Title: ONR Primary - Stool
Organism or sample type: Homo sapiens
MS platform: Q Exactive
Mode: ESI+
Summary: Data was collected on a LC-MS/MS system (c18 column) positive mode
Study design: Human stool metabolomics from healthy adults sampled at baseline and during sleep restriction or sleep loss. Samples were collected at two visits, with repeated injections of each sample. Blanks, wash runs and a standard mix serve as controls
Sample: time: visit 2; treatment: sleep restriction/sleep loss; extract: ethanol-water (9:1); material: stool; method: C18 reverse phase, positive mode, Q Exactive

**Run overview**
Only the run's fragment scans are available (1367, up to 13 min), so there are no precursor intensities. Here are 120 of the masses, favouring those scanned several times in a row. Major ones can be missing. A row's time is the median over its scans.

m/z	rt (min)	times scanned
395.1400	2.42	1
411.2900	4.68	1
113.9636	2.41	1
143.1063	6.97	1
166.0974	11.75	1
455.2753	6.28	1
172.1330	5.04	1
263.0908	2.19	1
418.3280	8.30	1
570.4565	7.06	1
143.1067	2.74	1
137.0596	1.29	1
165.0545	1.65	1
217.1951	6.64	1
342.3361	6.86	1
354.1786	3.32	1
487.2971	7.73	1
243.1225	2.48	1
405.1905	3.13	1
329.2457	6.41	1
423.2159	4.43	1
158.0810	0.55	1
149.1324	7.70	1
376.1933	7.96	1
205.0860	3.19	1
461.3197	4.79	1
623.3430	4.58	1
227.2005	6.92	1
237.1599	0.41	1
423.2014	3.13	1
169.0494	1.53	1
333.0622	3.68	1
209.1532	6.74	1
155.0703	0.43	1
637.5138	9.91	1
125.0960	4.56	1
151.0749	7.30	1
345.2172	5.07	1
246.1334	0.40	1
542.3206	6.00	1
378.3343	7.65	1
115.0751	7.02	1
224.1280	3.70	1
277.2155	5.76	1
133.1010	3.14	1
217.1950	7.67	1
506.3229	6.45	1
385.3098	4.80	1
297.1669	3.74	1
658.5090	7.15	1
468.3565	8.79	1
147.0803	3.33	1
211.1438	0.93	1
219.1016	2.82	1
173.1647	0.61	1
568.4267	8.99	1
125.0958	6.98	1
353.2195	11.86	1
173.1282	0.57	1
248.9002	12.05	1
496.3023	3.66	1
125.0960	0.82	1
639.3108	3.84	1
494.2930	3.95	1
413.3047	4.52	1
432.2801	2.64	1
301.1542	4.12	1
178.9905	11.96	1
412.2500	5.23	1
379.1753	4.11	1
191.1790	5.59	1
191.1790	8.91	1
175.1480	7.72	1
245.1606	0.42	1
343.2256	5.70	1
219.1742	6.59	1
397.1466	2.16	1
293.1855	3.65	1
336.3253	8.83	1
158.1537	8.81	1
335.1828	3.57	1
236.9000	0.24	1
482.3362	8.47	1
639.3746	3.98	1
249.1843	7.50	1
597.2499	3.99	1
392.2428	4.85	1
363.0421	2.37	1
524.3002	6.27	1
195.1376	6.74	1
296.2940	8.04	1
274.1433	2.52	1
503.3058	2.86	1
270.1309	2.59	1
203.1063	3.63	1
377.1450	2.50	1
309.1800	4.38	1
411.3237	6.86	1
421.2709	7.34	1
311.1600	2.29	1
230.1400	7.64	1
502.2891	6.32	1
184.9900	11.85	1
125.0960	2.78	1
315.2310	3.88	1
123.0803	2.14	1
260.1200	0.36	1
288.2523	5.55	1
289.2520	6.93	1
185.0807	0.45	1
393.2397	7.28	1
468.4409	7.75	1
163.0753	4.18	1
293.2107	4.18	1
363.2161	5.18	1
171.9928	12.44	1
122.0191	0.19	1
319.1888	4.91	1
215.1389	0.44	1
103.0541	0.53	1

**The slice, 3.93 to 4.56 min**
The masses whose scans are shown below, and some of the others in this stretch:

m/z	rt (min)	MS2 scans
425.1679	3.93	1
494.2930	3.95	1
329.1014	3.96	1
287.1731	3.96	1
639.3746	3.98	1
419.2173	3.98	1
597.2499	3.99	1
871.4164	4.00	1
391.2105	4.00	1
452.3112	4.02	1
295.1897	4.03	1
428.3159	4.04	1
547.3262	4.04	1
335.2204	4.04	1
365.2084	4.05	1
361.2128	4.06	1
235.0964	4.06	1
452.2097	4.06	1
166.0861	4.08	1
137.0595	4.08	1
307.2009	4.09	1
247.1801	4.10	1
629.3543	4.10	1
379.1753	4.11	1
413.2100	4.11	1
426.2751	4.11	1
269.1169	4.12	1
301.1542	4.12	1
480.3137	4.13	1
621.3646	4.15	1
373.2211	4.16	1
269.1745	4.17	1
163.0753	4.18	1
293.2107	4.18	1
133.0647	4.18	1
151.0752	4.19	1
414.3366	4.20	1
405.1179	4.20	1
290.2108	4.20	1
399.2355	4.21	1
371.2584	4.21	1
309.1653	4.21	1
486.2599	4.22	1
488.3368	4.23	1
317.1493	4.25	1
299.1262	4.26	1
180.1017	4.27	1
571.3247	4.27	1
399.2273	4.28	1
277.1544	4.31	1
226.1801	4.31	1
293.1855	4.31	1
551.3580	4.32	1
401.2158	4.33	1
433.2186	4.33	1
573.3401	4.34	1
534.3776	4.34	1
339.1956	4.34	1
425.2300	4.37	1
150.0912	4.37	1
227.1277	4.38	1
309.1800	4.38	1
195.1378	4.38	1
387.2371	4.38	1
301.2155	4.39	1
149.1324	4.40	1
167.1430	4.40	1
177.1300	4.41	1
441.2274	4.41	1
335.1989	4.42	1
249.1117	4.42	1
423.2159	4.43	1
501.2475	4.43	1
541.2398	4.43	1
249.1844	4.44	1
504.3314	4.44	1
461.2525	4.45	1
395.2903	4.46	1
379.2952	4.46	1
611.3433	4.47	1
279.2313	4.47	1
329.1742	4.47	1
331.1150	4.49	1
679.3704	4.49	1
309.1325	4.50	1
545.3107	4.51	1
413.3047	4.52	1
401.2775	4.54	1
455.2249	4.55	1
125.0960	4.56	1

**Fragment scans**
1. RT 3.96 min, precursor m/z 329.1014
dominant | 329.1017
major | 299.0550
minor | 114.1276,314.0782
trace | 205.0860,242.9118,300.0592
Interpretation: Ion C18H17O6+, likely [M+H]+ of C18H16O6; structure open.
Candidates for C18H16O6 [M+H]+, with the chance of each:
COc1cc(OC)c2c(=O)cc(-c3ccc(O)cc3)oc2c1OC (in silico) (20%)
2-(4-hydroxyphenyl)-6,7,8-trimethoxychromen-4-one, COc1cc2c(=O)cc(-c3ccc(O)cc3)oc2c(OC)c1OC (3%)
something else (77%)
Peak assignments:
m/z 205.0860 C12H13O3+ (C6H4O3 lost)
m/z 299.0550 C16H11O6+ (C2H6 lost)
m/z 314.0782 C17H14O6+•
m/z 329.1017 C18H17O6+ precursor

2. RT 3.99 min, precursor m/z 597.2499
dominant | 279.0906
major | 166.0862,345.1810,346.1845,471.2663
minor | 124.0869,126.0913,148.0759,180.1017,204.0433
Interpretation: Tentative formulas, best first: C27H42N4O7PS+, score 0.12. By mass alone: 126.0913 C7H12NO+, 124.0869 C6H10N3+.

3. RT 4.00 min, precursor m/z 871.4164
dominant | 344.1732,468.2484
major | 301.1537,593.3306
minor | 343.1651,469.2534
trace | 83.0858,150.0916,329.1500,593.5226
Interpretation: By mass alone: 150.0916 C9H12NO+, 83.0858 C6H11+.

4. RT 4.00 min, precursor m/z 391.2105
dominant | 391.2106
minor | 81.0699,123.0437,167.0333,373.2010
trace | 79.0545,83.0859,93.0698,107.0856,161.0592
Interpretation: The ion is C22H31O6+.
Candidates for C22H30O6 [M+H]+, with the chance of each:
COc1cc(O)cc2c1C(=O)OC2CCCCC1CCCC2(CCC(C)O2)O1 (17%)
CC1CCC2(CCCC(CCCCCC3OC(=O)c4c(O)cc(O)cc43)O2)O1 (in silico) (7%)
Phlebiachrysoic acid A, COC1=CC(=O)C(O)=C(CCCCCCCC=CCCCC=CC(=O)O)C1=O (5%)
CC(=O)CCC(=O)CCCCCCCCCC1OC(=O)c2c(O)cc(O)cc21 (in silico) (3%)
something else (68%)
Peak assignments:
m/z 79.0545 C6H7+
m/z 81.0699 C6H9+
m/z 83.0859 C6H11+
m/z 93.0698 C7H9+
m/z 107.0856 C8H11+
m/z 123.0437 C7H7O2+
m/z 161.0592 C10H9O2+
m/z 167.0333 C8H7O4+
m/z 373.2010 C22H29O5+ (H2O lost)
m/z 391.2106 C22H31O6+ precursor

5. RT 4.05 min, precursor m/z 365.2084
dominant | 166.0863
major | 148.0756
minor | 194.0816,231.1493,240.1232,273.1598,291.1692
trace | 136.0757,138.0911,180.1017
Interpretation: Best ion formula, uncertain: C19H29N2O5+.
Peak assignments:
m/z 136.0757 C8H10NO+
m/z 138.0911 C8H12NO+
m/z 148.0756 C9H10NO+
m/z 166.0863 C9H12NO2+ (C10H17NO3 lost)
m/z 180.1017 C10H14NO2+ (C9H15NO3 lost)
m/z 194.0816 C10H12NO3+ (C9H17NO2 lost)
m/z 231.1493 C14H19N2O+ (C5H10O4 lost)
m/z 240.1232 C12H18NO4+ (C7H11NO lost)
m/z 273.1598 C16H21N2O2+ (C3H8O3 lost)
m/z 291.1692 C16H23N2O3+ (C3H6O2 lost)

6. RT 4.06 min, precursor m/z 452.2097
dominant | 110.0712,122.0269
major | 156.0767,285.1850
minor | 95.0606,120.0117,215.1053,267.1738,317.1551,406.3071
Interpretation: Ion C23H34NO6S+, likely [M+H]+ of C23H33NO6S; structure open.

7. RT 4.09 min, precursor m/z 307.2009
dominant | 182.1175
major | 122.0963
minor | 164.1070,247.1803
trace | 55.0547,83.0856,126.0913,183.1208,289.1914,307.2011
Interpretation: Best ion formula, uncertain: C17H27N2O3+.
Peak assignments:
m/z 83.0856 C6H11+
m/z 122.0963 C8H12N+ (C9H15NO3 lost)
m/z 126.0913 C7H12NO+ (C10H15NO2 lost)
m/z 164.1070 C10H14NO+ (C7H13NO2 lost)
m/z 182.1175 C10H16NO2+ (C7H11NO lost)
m/z 247.1803 C15H23N2O+ (C2H4O2 lost)
m/z 307.2011 C17H27N2O3+ precursor

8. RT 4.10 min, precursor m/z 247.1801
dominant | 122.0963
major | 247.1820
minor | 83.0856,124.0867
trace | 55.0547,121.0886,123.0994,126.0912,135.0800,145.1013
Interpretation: The ion is C15H23N2O+.
Peak assignments:
m/z 83.0856 C6H11+ (C9H12N2O lost)
m/z 122.0963 C8H12N+ (C7H11NO lost)
m/z 126.0912 C7H12NO+ (C8H11N lost)
m/z 247.1820 C15H23N2O+ precursor

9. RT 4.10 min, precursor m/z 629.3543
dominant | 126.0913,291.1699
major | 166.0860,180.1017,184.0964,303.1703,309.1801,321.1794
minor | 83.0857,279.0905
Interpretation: Best ion formula, uncertain: C33H49N4O8+.
Peak assignments:
m/z 83.0857 C6H11+
m/z 126.0913 C7H12NO+
m/z 166.0860 C9H12NO2+
m/z 180.1017 C10H14NO2+
m/z 184.0964 C9H14NO3+
m/z 279.0905 C20H11N2+
m/z 291.1699 C16H23N2O3+
m/z 303.1703 C17H23N2O3+
m/z 309.1801 C16H25N2O4+

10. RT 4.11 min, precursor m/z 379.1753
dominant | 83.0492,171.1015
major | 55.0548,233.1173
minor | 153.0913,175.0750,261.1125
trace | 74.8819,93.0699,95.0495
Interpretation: Best ion formula, uncertain: C20H27O7+.
Candidates for C20H26O7 [M+H]+, with the chance of each:
C=C1C(=O)OC2C1C(OC(=O)C(C)=CC)C(O)C(C=O)C1CCC(C)(O)C12 (13%)
something else (87%)
Peak assignments:
m/z 55.0548 C4H7+
m/z 83.0492 C5H7O+
m/z 93.0699 C7H9+
m/z 95.0495 C6H7O+
m/z 153.0913 C9H13O2+
m/z 171.1015 C9H15O3+
m/z 175.0750 C11H11O2+
m/z 233.1173 C14H17O3+ (C6H10O4 lost)
m/z 261.1125 C15H17O4+ (C5H10O3 lost)

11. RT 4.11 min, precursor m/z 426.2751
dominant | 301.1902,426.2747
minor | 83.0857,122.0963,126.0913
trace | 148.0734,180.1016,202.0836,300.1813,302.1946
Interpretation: Best ion formula, uncertain: C25H36N3O3+.
Peak assignments:
m/z 83.0857 C6H11+
m/z 122.0963 C8H12N+
m/z 126.0913 C7H12NO+
m/z 180.1016 C10H14NO2+
m/z 301.1902 C18H25N2O2+ (C7H11NO lost)
m/z 426.2747 C25H36N3O3+ precursor

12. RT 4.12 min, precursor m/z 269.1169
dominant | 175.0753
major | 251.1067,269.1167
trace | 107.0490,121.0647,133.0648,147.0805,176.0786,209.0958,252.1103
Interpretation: The ion is C17H17O3+.
Peak assignments:
m/z 107.0490 C7H7O+ (C10H10O2 lost)
m/z 121.0647 C8H9O+ (C9H8O2 lost)
m/z 133.0648 C9H9O+ (C8H8O2 lost)
m/z 147.0805 C10H11O+ (C7H6O2 lost)
m/z 175.0753 C11H11O2+ (C6H6O lost)
m/z 251.1067 C17H15O2+ (H2O lost)
m/z 269.1167 C17H17O3+ precursor

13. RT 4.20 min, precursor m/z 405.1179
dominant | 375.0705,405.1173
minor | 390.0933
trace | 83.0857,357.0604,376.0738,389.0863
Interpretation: Ion C20H21O9+, likely [M+H]+ of C20H20O9; structure open. Likely class: Flavonoids.
Peak assignments:
m/z 357.0604 C18H13O8+
m/z 375.0705 C18H15O9+ (C2H6 lost)
m/z 389.0863 C19H17O9+ (CH4 lost)
m/z 390.0933 C19H18O9+•
m/z 405.1173 C20H21O9+ precursor

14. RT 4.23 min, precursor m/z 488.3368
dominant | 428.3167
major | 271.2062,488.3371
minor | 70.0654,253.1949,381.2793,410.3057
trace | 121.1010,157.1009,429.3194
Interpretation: The ion is C29H46NO5+.
Peak assignments:
m/z 70.0654 C4H8N+
m/z 121.1010 C9H13+
m/z 157.1009 C12H13+
m/z 253.1949 C19H25+
m/z 271.2062 C19H27O+
m/z 381.2793 C26H37O2+ (C3H9NO3 lost)
m/z 410.3057 C27H40NO2+ (C2H6O3 lost)
m/z 428.3167 C27H42NO3+ (C2H4O2 lost)
m/z 488.3371 C29H46NO5+ precursor

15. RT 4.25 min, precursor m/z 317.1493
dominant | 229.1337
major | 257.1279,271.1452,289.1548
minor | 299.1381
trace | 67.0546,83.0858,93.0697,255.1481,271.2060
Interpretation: Ion C17H21N2O4+, likely [M+H]+ of C17H20N2O4; structure open.
Candidates for C17H20N2O4 [M+H]+, with the chance of each:
CCC1=C(C)C(=O)NC1=Cc1[nH]c(C=O)c(CCC(=O)O)c1C (in silico) (11%)
CCC1=C(C)C(=Cc2[nH]c(C=O)c(CCC(=O)O)c2C)NC1=O (in silico) (5%)
something else (84%)
Peak assignments:
m/z 67.0546 C5H7+
m/z 83.0858 C6H11+
m/z 93.0697 C7H9+
m/z 229.1337 C14H17N2O+ (C3H4O3 lost)
m/z 255.1481 C16H19N2O+ (CH2O3 lost)
m/z 257.1279 C15H17N2O2+ (C2H4O2 lost)
m/z 271.1452 C16H19N2O2+ (CH2O2 lost)
m/z 289.1548 C16H21N2O3+ (CO lost)
m/z 299.1381 C17H19N2O3+ (H2O lost)

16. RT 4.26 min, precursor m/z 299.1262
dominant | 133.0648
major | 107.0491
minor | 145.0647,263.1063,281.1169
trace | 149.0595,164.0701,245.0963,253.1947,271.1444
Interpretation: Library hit: Enterolactone; C18H18O4; [M+H]+; O=C1OCC(Cc2cccc(O)c2)C1Cc1cccc(O)c1.
Peak assignments:
m/z 107.0491 C7H7O+ (*Cc1cccc(O)c1)
m/z 133.0648 C9H9O+ (C9H10O3 lost)
m/z 145.0647 C10H9O+ (C8H10O3 lost)
m/z 149.0595 C9H9O2+ (C9H10O2 lost)
m/z 245.0963 C18H13O+ (3 H2O lost)
m/z 263.1063 C18H15O2+ (2 H2O lost)
m/z 281.1169 C18H17O3+ (H2O lost)

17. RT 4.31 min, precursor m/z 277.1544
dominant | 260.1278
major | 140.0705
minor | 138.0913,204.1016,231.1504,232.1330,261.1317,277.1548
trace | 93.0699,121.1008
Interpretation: The ion is C15H21N2O3+.
Peak assignments:
m/z 93.0699 C7H9+ (C8H12N2O3 lost)
m/z 121.1008 C9H13+ (C6H8N2O3 lost)
m/z 138.0913 C8H12NO+ (C7H9NO2 lost)
m/z 140.0705 C7H10NO2+ (C8H11NO lost)
m/z 204.1016 C12H14NO2+ (C3H7NO lost)
m/z 232.1330 C14H18NO2+ (CH3NO lost)
m/z 260.1278 C15H18NO3+ (NH3 lost)
m/z 277.1548 C15H21N2O3+ precursor

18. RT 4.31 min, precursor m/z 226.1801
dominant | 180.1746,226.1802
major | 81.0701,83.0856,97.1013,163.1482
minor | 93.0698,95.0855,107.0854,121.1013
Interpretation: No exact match. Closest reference: FA 13:1;O2 ([M+H-H2O]+ 227.1642), shifted by -0.9840 (+HN -O). Ion formula C13H24NO2+. Probably O replaced by NH (such as acid to amide); the site is not known. The scaffold is a hypothesis.
Peak assignments:
m/z 81.0701 C6H9+ (C7H15NO2 lost)
m/z 83.0856 C6H11+ (C7H13NO2 lost)
m/z 93.0698 C7H9+ (C6H15NO2 lost)
m/z 95.0855 C7H11+ (C6H13NO2 lost)
m/z 97.1013 C7H13+ (C6H11NO2 lost)
m/z 107.0854 C8H11+ (C5H13NO2 lost)
m/z 121.1013 C9H13+ (C4H11NO2 lost)
m/z 163.1482 C12H19+ (CH5NO2 lost)
m/z 180.1746 C12H22N+ (CH2O2 lost)
m/z 226.1802 C13H24NO2+ precursor

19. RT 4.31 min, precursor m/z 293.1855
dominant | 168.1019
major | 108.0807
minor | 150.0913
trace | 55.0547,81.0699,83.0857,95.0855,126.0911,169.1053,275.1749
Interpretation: Best ion formula, uncertain: C16H25N2O3+. This spectrum alone may not be enough to confirm it.
Peak assignments:
m/z 55.0547 C4H7+
m/z 81.0699 C6H9+
m/z 83.0857 C6H11+
m/z 95.0855 C7H11+ (C9H14N2O3 lost)
m/z 108.0807 C7H10N+ (C9H15NO3 lost)
m/z 126.0911 C7H12NO+ (C9H13NO2 lost)
m/z 150.0913 C9H12NO+ (C7H13NO2 lost)
m/z 168.1019 C9H14NO2+ (C7H11NO lost)
m/z 275.1749 C16H23N2O2+ (H2O lost)

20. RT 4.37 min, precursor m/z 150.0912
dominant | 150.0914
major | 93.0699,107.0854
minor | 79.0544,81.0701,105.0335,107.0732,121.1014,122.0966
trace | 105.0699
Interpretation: The ion is C9H12NO+.
Peak assignments:
m/z 79.0544 C6H7+ (C3H5NO lost)
m/z 81.0701 C6H9+ (C3H3NO lost)
m/z 93.0699 C7H9+ (C2H3NO lost)
m/z 105.0335 C7H5O+ (C2H7N lost)
m/z 105.0699 C8H9+ (CH3NO lost)
m/z 107.0732 C7H9N+•
m/z 107.0854 C8H11+ (HNCO lost)
m/z 122.0966 C8H12N+ (CO lost)
m/z 150.0914 C9H12NO+ precursor

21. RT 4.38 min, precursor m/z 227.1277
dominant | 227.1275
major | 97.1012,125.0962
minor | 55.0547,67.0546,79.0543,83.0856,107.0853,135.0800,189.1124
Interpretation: The ion is C12H19O4+.
Peak assignments:
m/z 55.0547 C4H7+ (C8H12O4 lost)
m/z 67.0546 C5H7+ (C7H12O4 lost)
m/z 79.0543 C6H7+ (C6H12O4 lost)
m/z 83.0856 C6H11+ (C6H8O4 lost)
m/z 97.1012 C7H13+ (C5H6O4 lost)
m/z 107.0853 C8H11+ (C4H8O4 lost)
m/z 125.0962 C8H13O+ (C4H6O3 lost)
m/z 135.0800 C9H11O+ (C3H8O3 lost)
m/z 189.1124 C9H17O4+ (C3H2 lost)
m/z 227.1275 C12H19O4+ precursor

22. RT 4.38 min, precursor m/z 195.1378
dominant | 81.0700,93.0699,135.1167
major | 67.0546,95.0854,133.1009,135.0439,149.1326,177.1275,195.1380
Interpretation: The ion is C12H19O2+.
Peak assignments:
m/z 67.0546 C5H7+ (C7H12O2 lost)
m/z 81.0700 C6H9+ (C6H10O2 lost)
m/z 93.0699 C7H9+ (C5H10O2 lost)
m/z 95.0854 C7H11+ (C5H8O2 lost)
m/z 133.1009 C10H13+ (C2H6O2 lost)
m/z 135.1167 C10H15+ (C2H4O2 lost)
m/z 149.1326 C11H17+ (CH2O2 lost)
m/z 177.1275 C12H17O+ (H2O lost)
m/z 195.1380 C12H19O2+ precursor

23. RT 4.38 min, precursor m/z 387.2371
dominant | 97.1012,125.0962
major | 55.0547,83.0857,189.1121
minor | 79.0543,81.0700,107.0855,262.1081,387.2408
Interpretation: The ion is C20H35O7+.
Peak assignments:
m/z 55.0547 C4H7+
m/z 79.0543 C6H7+
m/z 81.0700 C6H9+
m/z 83.0857 C6H11+
m/z 97.1012 C7H13+
m/z 107.0855 C8H11+
m/z 125.0962 C8H13O+
m/z 189.1121 C9H17O4+ (C11H18O3 lost)
m/z 387.2408 C20H35O7+ precursor

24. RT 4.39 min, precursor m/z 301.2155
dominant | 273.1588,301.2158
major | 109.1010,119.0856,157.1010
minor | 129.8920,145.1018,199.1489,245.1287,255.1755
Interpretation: Best ion formula, uncertain: C20H29O2+.

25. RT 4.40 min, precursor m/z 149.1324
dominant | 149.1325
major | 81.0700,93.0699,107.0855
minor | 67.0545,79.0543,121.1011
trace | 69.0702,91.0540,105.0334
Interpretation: The ion is C11H17+.
Peak assignments:
m/z 67.0545 C5H7+ (C6H10 lost)
m/z 69.0702 C5H9+ (C6H8 lost)
m/z 79.0543 C6H7+ (C5H10 lost)
m/z 81.0700 C6H9+ (C5H8 lost)
m/z 91.0540 C7H7+ (C4H10 lost)
m/z 93.0699 C7H9+ (C4H8 lost)
m/z 107.0855 C8H11+ (C3H6 lost)
m/z 121.1011 C9H13+ (C2H4 lost)
m/z 149.1325 C11H17+ precursor

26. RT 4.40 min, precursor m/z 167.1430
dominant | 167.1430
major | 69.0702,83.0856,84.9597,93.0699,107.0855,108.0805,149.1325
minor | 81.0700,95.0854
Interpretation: The ion is C11H19O+.
Peak assignments:
m/z 69.0702 C5H9+ (C6H10O lost)
m/z 81.0700 C6H9+ (C5H10O lost)
m/z 83.0856 C6H11+ (C5H8O lost)
m/z 93.0699 C7H9+ (C4H10O lost)
m/z 95.0854 C7H11+ (C4H8O lost)
m/z 107.0855 C8H11+ (C3H8O lost)
m/z 149.1325 C11H17+ (H2O lost)
m/z 167.1430 C11H19O+ precursor

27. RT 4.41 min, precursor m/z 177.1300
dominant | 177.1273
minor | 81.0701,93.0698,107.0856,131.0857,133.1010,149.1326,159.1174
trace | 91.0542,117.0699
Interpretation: The ion is C12H17O+.
Peak assignments:
m/z 81.0701 C6H9+ (C6H8O lost)
m/z 91.0542 C7H7+ (C5H10O lost)
m/z 93.0698 C7H9+ (C5H8O lost)
m/z 107.0856 C8H11+ (C4H6O lost)
m/z 117.0699 C9H9+ (C3H8O lost)
m/z 131.0857 C10H11+ (C2H6O lost)
m/z 133.1010 C10H13+ (C2H4O lost)
m/z 149.1326 C11H17+ (CO lost)
m/z 159.1174 C12H15+ (H2O lost)
m/z 177.1273 C12H17O+ precursor

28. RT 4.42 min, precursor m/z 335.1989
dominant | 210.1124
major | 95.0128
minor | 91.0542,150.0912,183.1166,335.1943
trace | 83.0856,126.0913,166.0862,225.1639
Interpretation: Tentative formulas, best first: C15H31N2O4S+, score 0.13. By mass alone: 126.0913 C7H12NO+, 95.0128 C5H3O2+, 91.0542 C7H7+, 83.0856 C6H11+.

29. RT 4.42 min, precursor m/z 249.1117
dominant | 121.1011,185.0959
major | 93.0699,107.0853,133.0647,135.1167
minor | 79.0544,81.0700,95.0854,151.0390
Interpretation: The ion is C14H17O4+.
Peak assignments:
m/z 79.0544 C6H7+ (C8H10O4 lost)
m/z 81.0700 C6H9+ (C8H8O4 lost)
m/z 93.0699 C7H9+ (C7H8O4 lost)
m/z 95.0854 C7H11+ (C7H6O4 lost)
m/z 107.0853 C8H11+ (C6H6O4 lost)
m/z 121.1011 C9H13+ (C5H4O4 lost)
m/z 133.0647 C9H9O+ (C5H8O3 lost)
m/z 135.1167 C10H15+ (C4H2O4 lost)
m/z 151.0390 C8H7O3+ (C6H10O lost)
m/z 185.0959 C13H13O+ (CH2O2 + H2O lost)

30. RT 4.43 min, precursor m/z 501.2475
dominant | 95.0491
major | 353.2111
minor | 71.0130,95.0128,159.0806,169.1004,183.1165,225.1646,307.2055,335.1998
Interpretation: The ion is C28H37O8+.
Peak assignments:
m/z 71.0130 C3H3O2+
m/z 95.0128 C5H3O2+
m/z 95.0491 C6H7O+
m/z 159.0806 C11H11O+
m/z 169.1004 C13H13+
m/z 183.1165 C14H15+
m/z 225.1646 C17H21+
m/z 307.2055 C22H27O+ (C6H10O7 lost)
m/z 335.1998 C23H27O2+ (C5H10O6 lost)
m/z 353.2111 C23H29O3+ (C5H8O5 lost)

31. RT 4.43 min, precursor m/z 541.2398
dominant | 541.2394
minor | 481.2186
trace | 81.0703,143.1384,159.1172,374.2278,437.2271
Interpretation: Best ion formula, uncertain: C28H38NaO9+.
Candidates for C28H38O9 [M+Na]+, with the chance of each:
CC(=O)OC(C)(CC(=O)C1(CC(=O)O)CCC2C3CCC4=CC(=O)CCC4(C)C3C(O)CC21C)C(=O)O (11%)
Albopilosin A, derivative of, C=C1C(=O)C23C(OC(C)=O)CC4C(C)(COC(C)=O)CCCC4(C)C2CC(OC(C)=O)C1C3OC(C)=O (5%)
something else (84%)
Peak assignments:
m/z 81.0703 C6H9+
m/z 159.1172 C12H15+
m/z 481.2186 C26H34NaO7+ (C2H4O2 lost)
m/z 541.2394 C28H38NaO9+ precursor

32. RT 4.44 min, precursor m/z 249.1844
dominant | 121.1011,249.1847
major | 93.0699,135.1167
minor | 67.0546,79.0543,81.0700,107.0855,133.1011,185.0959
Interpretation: The ion is C16H25O2+.
Peak assignments:
m/z 67.0546 C5H7+ (C11H18O2 lost)
m/z 79.0543 C6H7+ (C10H18O2 lost)
m/z 81.0700 C6H9+ (C10H16O2 lost)
m/z 93.0699 C7H9+ (C9H16O2 lost)
m/z 107.0855 C8H11+ (C8H14O2 lost)
m/z 121.1011 C9H13+ (C7H12O2 lost)
m/z 133.1011 C10H13+ (C6H12O2 lost)
m/z 135.1167 C10H15+ (C6H10O2 lost)
m/z 249.1847 C16H25O2+ precursor

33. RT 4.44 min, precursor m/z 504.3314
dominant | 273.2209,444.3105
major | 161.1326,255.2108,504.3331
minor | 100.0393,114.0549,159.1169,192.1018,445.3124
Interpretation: The ion is C29H46NO6+.
Peak assignments:
m/z 100.0393 C4H6NO2+
m/z 114.0549 C5H8NO2+
m/z 159.1169 C12H15+
m/z 161.1326 C12H17+
m/z 192.1018 C11H14NO2+
m/z 255.2108 C19H27+
m/z 273.2209 C19H29O+
m/z 444.3105 C27H42NO4+ (C2H4O2 lost)
m/z 504.3331 C29H46NO6+ precursor

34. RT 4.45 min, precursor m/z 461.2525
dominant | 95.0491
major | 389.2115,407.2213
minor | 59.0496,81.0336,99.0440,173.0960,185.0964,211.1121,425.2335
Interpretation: The ion is C26H37O7+.
Peak assignments:
m/z 59.0496 C3H7O+
m/z 81.0336 C5H5O+
m/z 95.0491 C6H7O+
m/z 99.0440 C5H7O2+
m/z 173.0960 C12H13O+
m/z 185.0964 C13H13O+
m/z 211.1121 C15H15O+
m/z 389.2115 C26H29O3+
m/z 407.2213 C26H31O4+ (3 H2O lost)
m/z 425.2335 C26H33O5+ (2 H2O lost)

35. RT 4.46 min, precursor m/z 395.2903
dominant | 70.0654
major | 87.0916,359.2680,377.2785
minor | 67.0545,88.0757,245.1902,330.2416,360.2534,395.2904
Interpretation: The ion is C22H39N2O4+.
Peak assignments:
m/z 67.0545 C5H7+
m/z 70.0654 C4H8N+
m/z 87.0916 C4H11N2+
m/z 88.0757 C4H10NO+
m/z 245.1902 C17H25O+ (C5H14N2O3 lost)
m/z 330.2416 C21H32NO2+
m/z 359.2680 C22H35N2O2+ (2 H2O lost)
m/z 360.2534 C22H34NO3+ (H2O + NH3 lost)
m/z 377.2785 C22H37N2O3+ (H2O lost)
m/z 395.2904 C22H39N2O4+ precursor

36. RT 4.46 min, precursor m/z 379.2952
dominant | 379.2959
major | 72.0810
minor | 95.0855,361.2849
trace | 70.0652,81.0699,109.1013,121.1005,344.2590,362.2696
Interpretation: Ion C22H39N2O3+, likely [M+H]+ of C22H38N2O3; structure open.
Peak assignments:
m/z 70.0652 C4H8N+
m/z 72.0810 C4H10N+
m/z 81.0699 C6H9+
m/z 95.0855 C7H11+
m/z 109.1013 C8H13+
m/z 121.1005 C9H13+
m/z 344.2590 C22H34NO2+ (H2O + NH3 lost)
m/z 361.2849 C22H37N2O2+ (H2O lost)
m/z 362.2696 C22H36NO3+ (NH3 lost)
m/z 379.2959 C22H39N2O3+ precursor

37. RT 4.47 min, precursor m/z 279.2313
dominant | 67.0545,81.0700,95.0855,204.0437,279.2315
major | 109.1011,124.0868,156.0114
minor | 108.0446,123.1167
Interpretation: The ion is C18H31O2+. Likely class: Fatty Acyls.
Peak assignments:
m/z 67.0545 C5H7+
m/z 81.0700 C6H9+ (C12H22O2 lost)
m/z 95.0855 C7H11+ (C11H20O2 lost)
m/z 109.1011 C8H13+ (C10H18O2 lost)
m/z 123.1167 C9H15+ (C9H16O2 lost)
m/z 279.2315 C18H31O2+ precursor

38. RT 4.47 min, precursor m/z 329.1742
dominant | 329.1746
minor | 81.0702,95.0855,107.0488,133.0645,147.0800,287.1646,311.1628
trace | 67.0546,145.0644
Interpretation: The ion is C20H25O4+.
Peak assignments:
m/z 67.0546 C5H7+
m/z 81.0702 C6H9+
m/z 95.0855 C7H11+
m/z 107.0488 C7H7O+
m/z 133.0645 C9H9O+ (C11H16O3 lost)
m/z 145.0644 C10H9O+ (C10H16O3 lost)
m/z 147.0800 C10H11O+ (C10H14O3 lost)
m/z 287.1646 C18H23O3+ (C2H2O lost)
m/z 311.1628 C20H23O3+ (H2O lost)
m/z 329.1746 C20H25O4+ precursor

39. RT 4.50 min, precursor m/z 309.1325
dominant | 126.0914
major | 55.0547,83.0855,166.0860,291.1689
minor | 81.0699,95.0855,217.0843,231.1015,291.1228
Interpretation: Precursor loses H2O to 291.1228. By mass alone: 126.0914 C7H12NO+, 95.0855 C7H11+, 83.0855 C6H11+, 81.0699 C6H9+, 55.0547 C4H7+.

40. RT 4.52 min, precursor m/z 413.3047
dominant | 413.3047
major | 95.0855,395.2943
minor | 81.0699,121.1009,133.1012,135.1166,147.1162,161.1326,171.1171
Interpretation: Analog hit: 9-acetyl-17-hydroxy-10,14-dimethyl-20-oxahexacyclo[11.9.0.0<2,10>.0<4,9>.0<14, 19>.0<19,21>]docosane | CC(=O)C12CCCCC1CC1C3CC4OC45CC(O)CCC5(C)C3CCC12C | [M+H-H2O]+ | delta +44.0262 | +C2H4O. That gives C27H41O3+. The scaffold is a hypothesis.
Peak assignments:
m/z 81.0699 C6H9+
m/z 95.0855 C7H11+
m/z 121.1009 C9H13+
m/z 133.1012 C10H13+
m/z 135.1166 C10H15+
m/z 147.1162 C11H15+
m/z 161.1326 C12H17+
m/z 171.1171 C13H15+
m/z 395.2943 C27H39O2+ (H2O lost)
m/z 413.3047 C27H41O3+ precursor

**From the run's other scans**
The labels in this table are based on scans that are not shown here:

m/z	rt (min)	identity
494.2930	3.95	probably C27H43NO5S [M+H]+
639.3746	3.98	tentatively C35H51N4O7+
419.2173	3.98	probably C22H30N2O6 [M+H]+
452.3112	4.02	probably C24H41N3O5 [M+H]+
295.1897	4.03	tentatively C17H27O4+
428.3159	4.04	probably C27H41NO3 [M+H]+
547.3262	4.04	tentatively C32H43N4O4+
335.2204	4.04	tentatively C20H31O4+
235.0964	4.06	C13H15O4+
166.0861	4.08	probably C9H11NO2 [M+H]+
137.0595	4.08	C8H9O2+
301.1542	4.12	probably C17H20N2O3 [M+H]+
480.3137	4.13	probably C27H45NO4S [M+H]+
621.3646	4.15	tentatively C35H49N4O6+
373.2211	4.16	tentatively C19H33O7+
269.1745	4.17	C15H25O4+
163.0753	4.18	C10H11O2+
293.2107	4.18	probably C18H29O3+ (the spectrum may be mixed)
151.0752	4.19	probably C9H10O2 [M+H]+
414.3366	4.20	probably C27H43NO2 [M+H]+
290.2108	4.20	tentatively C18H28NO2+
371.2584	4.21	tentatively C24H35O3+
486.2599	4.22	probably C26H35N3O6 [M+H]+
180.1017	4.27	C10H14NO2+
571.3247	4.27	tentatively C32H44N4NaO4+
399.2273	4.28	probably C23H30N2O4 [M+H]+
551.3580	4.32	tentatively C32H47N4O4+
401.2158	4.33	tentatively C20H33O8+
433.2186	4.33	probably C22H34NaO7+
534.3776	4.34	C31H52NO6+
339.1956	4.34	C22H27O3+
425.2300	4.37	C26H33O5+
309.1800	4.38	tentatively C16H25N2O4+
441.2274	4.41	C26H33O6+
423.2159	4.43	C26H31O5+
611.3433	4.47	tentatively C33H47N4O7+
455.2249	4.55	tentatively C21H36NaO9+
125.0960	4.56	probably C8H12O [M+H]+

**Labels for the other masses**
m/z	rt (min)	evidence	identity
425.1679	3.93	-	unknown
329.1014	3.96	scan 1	probably C18H16O6 [M+H]+
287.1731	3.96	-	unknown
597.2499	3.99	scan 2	unknown
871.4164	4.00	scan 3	unknown
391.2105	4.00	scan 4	C22H31O6+
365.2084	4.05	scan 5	tentatively C19H29N2O5+
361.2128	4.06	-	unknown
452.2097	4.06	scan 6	probably C23H33NO6S [M+H]+
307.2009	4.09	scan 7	tentatively C17H27N2O3+
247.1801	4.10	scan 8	C15H23N2O+
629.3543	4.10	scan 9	tentatively C33H49N4O8+
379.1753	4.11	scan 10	tentatively C20H27O7+
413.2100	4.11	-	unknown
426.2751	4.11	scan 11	tentatively C25H36N3O3+
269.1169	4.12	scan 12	C17H17O3+
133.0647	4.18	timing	probably [M+H-H2O]+ of the molecule that gives 151.0752 (C9H10O2)
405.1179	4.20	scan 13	probably C20H20O9 [M+H]+
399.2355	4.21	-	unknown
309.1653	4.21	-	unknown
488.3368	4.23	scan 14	C29H46NO5+
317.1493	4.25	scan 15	probably C17H20N2O4 [M+H]+
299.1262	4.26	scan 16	putatively Enterolactone, C18H18O4 [M+H]+
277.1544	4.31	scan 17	C15H21N2O3+
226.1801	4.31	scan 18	C13H24NO2+
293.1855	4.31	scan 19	tentatively C16H25N2O3+
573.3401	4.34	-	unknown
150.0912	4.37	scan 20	C9H12NO+
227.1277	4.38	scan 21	C12H19O4+
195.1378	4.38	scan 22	C12H19O2+
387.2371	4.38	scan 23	C20H35O7+
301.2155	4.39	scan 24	tentatively C20H29O2+
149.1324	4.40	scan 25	C11H17+
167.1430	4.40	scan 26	C11H19O+
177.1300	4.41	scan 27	C12H17O+
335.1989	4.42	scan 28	unknown
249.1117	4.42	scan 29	C14H17O4+
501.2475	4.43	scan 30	C28H37O8+
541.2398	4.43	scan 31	tentatively C28H38NaO9+
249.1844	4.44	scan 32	C16H25O2+
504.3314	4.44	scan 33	C29H46NO6+
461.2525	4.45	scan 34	C26H37O7+
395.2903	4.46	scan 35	C22H39N2O4+
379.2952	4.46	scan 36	probably C22H38N2O3 [M+H]+
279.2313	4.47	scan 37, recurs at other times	C18H31O2+ (perhaps background, or a peak's tail)
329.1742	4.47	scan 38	C20H25O4+
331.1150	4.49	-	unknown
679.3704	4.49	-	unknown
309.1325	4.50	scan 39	unknown
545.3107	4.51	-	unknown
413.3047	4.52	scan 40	C27H41O3+
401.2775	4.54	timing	probably [M+Na]+ of the molecule that gives 379.2952 (C22H38N2O3)

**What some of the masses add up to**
- At 4.19 min, 2 masses probably come from one molecule, C9H10O2: 151.0752 [M+H]+ and 133.0647 [M+H-H2O]+.
- At 4.46 min, 2 masses probably come from one molecule, C22H38N2O3: 379.2952 [M+H]+ and 401.2775 [M+Na]+.